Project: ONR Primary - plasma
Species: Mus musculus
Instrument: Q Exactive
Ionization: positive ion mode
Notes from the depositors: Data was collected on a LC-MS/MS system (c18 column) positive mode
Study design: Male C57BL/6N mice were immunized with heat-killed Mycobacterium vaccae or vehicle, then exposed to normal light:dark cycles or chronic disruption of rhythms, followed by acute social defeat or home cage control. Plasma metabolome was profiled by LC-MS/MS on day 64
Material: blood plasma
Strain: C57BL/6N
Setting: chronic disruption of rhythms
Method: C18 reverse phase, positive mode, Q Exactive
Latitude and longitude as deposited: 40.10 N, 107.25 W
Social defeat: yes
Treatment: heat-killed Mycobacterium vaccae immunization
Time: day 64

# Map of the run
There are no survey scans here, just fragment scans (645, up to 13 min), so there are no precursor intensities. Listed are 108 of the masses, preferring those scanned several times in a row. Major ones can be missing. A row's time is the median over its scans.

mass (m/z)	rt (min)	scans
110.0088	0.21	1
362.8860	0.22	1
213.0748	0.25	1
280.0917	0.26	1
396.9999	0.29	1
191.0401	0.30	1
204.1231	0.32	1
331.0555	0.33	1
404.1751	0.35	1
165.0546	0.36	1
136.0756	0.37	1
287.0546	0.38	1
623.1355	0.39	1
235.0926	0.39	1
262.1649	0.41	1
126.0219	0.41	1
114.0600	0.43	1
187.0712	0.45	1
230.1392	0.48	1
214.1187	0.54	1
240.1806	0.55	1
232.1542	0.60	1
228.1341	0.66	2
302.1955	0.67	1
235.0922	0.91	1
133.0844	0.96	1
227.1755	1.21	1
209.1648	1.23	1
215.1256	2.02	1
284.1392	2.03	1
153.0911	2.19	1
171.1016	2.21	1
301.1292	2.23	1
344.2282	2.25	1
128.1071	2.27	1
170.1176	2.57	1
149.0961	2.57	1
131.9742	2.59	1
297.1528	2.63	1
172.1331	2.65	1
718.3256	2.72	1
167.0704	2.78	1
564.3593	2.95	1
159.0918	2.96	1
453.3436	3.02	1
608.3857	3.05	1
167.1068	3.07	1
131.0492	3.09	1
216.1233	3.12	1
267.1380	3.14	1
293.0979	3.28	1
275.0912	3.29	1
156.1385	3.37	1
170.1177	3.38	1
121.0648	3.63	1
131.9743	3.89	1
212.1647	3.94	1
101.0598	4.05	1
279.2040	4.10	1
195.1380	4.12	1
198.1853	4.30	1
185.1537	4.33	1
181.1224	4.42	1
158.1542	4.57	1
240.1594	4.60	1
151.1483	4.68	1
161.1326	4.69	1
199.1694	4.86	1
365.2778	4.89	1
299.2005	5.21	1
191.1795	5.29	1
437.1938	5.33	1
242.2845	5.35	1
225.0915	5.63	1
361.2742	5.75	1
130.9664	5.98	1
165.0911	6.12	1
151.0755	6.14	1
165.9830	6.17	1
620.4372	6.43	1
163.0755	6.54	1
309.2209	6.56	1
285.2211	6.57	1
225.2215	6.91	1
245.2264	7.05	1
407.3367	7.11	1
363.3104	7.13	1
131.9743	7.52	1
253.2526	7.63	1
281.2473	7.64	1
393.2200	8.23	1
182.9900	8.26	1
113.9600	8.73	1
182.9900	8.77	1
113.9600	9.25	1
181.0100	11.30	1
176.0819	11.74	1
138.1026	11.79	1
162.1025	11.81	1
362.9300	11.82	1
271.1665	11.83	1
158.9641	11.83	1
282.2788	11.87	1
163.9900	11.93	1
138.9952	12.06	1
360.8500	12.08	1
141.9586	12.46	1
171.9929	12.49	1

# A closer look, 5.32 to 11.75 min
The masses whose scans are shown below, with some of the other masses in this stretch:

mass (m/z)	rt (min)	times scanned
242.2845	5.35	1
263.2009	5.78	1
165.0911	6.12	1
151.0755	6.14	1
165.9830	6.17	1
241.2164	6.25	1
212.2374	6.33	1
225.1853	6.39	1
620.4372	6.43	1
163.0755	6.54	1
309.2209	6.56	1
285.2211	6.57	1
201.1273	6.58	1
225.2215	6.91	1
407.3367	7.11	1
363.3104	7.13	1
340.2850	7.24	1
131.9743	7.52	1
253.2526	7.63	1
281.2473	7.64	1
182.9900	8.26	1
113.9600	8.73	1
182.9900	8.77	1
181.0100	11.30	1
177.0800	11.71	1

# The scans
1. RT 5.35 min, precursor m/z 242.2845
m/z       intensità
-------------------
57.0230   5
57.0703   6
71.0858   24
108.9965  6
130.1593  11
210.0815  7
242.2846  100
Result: Composition C16H36N+; not identified further. Likely class: Organonitrogen compounds.
Peaks:
57.0703: C4H9+ (C12H27N lost)
71.0858: C5H11+ (C11H25N lost)
130.1593: C8H20N+ (C8H16 lost)
242.2846: precursor

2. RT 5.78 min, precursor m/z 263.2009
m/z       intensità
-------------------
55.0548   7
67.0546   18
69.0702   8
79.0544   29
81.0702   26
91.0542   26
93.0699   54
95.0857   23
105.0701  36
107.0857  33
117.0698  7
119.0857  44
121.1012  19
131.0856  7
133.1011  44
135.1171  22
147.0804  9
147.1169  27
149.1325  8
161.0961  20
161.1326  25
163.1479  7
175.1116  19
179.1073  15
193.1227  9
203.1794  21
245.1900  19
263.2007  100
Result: Composition C17H27O2+; not identified further.
Peaks:
55.0548: C4H7+
67.0546: C5H7+ (C12H20O2 lost)
69.0702: C5H9+ (C12H18O2 lost)
79.0544: C6H7+ (C11H20O2 lost)
81.0702: C6H9+ (C11H18O2 lost)
91.0542: C7H7+ (C10H20O2 lost)
93.0699: C7H9+ (C10H18O2 lost)
95.0857: C7H11+ (C10H16O2 lost)
105.0701: C8H9+ (C9H18O2 lost)
107.0857: C8H11+ (C9H16O2 lost)
117.0698: C9H9+ (C8H18O2 lost)
119.0857: C9H11+ (C8H16O2 lost)
121.1012: C9H13+ (C8H14O2 lost)
131.0856: C10H11+ (C7H16O2 lost)
133.1011: C10H13+ (C7H14O2 lost)
135.1171: C10H15+ (C7H12O2 lost)
147.0804: C10H11O+ (C7H16O lost)
147.1169: C11H15+ (C6H12O2 lost)
149.1325: C11H17+ (C6H10O2 lost)
161.0961: C11H13O+ (C6H14O lost)
161.1326: C12H17+ (C5H10O2 lost)
163.1479: C12H19+ (C5H8O2 lost)
175.1116: C12H15O+ (C5H12O lost)
179.1073: C11H15O2+ (C6H12 lost)
193.1227: C12H17O2+ (C5H10 lost)
203.1794: C15H23+ (C2H4O2 lost)
245.1900: C17H25O+ (H2O lost)
263.2007: precursor

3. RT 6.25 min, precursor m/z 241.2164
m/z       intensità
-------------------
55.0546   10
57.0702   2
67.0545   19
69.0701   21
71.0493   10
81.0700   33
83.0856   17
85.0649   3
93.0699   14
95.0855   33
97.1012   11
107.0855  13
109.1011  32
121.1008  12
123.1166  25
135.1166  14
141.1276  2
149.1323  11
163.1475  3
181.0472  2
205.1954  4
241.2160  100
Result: Composition C15H29O2+; not identified further.
Peaks:
55.0546: C4H7+ (C11H22O2 lost)
57.0702: C4H9+ (C11H20O2 lost)
67.0545: C5H7+ (C10H22O2 lost)
69.0701: C5H9+ (C10H20O2 lost)
71.0493: C4H7O+ (C11H22O lost)
81.0700: C6H9+ (C9H20O2 lost)
83.0856: C6H11+ (C9H18O2 lost)
85.0649: C5H9O+ (C10H20O lost)
93.0699: C7H9+
95.0855: C7H11+ (C8H18O2 lost)
97.1012: C7H13+ (C8H16O2 lost)
107.0855: C8H11+
109.1011: C8H13+ (C7H16O2 lost)
121.1008: C9H13+
123.1166: C9H15+ (C6H14O2 lost)
141.1276: C9H17O+ (C6H12O lost)
163.1475: C12H19+
205.1954: C15H25+ (2 H2O lost)
241.2160: precursor

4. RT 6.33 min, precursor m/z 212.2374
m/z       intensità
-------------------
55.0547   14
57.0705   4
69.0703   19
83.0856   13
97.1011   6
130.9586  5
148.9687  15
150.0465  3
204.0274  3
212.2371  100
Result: Composition C14H30N+; not identified further.
Peaks:
55.0547: C4H7+ (C10H23N lost)
57.0705: C4H9+ (C10H21N lost)
69.0703: C5H9+ (C9H21N lost)
83.0856: C6H11+ (C8H19N lost)
97.1011: C7H13+ (C7H17N lost)
212.2371: precursor

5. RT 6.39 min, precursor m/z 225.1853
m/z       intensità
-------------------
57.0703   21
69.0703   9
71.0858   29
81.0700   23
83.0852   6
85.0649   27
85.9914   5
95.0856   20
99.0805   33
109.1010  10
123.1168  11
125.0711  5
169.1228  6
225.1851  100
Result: Composition C14H25O2+; not identified further.
Peaks:
57.0703: C4H9+ (C10H16O2 lost)
69.0703: C5H9+ (C9H16O2 lost)
71.0858: C5H11+ (C9H14O2 lost)
81.0700: C6H9+ (C8H16O2 lost)
83.0852: C6H11+ (C8H14O2 lost)
85.0649: C5H9O+ (C9H16O lost)
95.0856: C7H11+ (C7H14O2 lost)
99.0805: C6H11O+ (C8H14O lost)
109.1010: C8H13+ (C6H12O2 lost)
123.1168: C9H15+ (C5H10O2 lost)
169.1228: C10H17O2+ (C4H8 lost)
225.1851: precursor

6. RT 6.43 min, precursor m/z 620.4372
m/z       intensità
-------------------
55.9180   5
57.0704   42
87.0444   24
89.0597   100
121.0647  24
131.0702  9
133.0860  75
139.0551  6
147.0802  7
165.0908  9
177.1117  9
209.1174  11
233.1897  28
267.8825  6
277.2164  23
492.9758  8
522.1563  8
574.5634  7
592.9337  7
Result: C32H62NO10+; most likely C32H58O10 as [M+NH4]+. No structure assigned.
Peaks:
57.0704: C4H9+
87.0444: C4H7O2+
89.0597: C4H9O2+
121.0647: C8H9O+
131.0702: C6H11O3+
133.0860: C6H13O3+
139.0551: C11H7+
147.0802: C10H11O+
165.0908: C10H13O2+
177.1117: C8H17O4+
209.1174: C12H17O3+
233.1897: C16H25O+
277.2164: C18H29O2+
Ranked candidates for C32H58O10 [M+NH4]+:
0.48 Igepal CA, CC(C)(C)CC(C)(C)c1ccc(OCCOCCOCCOCCOCCOCCOCCOCCOCCO)cc1
0.10 CCCCCCCCc1ccc(OCCOCCOCCOCCOCCOCCOCCOCCOCCO)cc1
0.42 none of these

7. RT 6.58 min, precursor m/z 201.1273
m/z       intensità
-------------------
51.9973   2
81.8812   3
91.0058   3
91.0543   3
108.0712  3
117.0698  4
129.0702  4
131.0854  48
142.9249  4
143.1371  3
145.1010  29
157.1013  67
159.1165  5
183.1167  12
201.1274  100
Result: Composition C14H17O+; not identified further.
Peaks:
91.0543: C7H7+ (C7H10O lost)
117.0698: C9H9+ (C5H8O lost)
129.0702: C10H9+ (C4H8O lost)
131.0854: C10H11+ (C4H6O lost)
145.1010: C11H13+ (C3H4O lost)
157.1013: C12H13+ (C2H4O lost)
159.1165: C12H15+ (C2H2O lost)
183.1167: C14H15+ (H2O lost)
201.1274: precursor

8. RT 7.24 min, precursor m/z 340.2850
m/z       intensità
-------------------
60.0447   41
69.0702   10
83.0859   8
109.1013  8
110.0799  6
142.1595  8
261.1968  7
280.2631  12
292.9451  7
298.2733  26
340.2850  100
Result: Composition C20H38NO3+; not identified further.
Peaks:
60.0447: C2H6NO+
69.0702: C5H9+
83.0859: C6H11+
109.1013: C8H13+
142.1595: C9H20N+ (C11H18O3 lost)
280.2631: C18H34NO+ (C2H4O2 lost)
298.2733: C18H36NO2+ (C2H2O lost)
340.2850: precursor

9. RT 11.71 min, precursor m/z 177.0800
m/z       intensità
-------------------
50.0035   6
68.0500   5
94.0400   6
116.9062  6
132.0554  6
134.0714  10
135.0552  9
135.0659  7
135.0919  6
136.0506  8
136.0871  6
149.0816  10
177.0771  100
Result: Composition C8H9N4O+; not identified further.
Peaks:
68.0500: C4H6N+ (C4H3N3O lost)
94.0400: C4H4N3+ (C4H5NO lost)
132.0554: C7H6N3+ (CH3NO lost)
134.0714: C7H8N3+ (HNCO lost)
135.0552: C7H7N2O+ (CH2N2 lost)
135.0659: C6H7N4+ (C2H2O lost)
136.0506: C6H6N3O+ (C2H3N lost)
149.0816: C7H9N4+ (CO lost)
177.0771: precursor

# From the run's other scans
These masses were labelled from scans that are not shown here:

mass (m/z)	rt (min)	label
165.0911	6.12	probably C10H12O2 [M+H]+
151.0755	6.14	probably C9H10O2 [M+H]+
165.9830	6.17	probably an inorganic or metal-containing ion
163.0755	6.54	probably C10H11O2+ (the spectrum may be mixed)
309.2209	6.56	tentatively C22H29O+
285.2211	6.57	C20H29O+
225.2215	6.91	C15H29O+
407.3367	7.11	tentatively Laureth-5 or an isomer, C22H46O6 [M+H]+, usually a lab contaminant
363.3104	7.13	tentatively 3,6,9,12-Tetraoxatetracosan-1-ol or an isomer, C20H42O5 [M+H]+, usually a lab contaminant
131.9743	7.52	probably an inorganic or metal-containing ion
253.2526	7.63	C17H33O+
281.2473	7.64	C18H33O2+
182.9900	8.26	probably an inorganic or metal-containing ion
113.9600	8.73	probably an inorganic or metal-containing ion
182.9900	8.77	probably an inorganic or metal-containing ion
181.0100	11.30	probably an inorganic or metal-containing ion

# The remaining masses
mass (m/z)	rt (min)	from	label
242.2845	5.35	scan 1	C16H36N+
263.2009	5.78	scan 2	C17H27O2+
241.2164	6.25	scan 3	C15H29O2+
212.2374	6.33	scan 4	C14H30N+
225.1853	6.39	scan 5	C14H25O2+
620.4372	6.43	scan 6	probably C32H58O10 [M+NH4]+
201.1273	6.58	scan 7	C14H17O+
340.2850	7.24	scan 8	C20H38NO3+
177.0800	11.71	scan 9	C8H9N4O+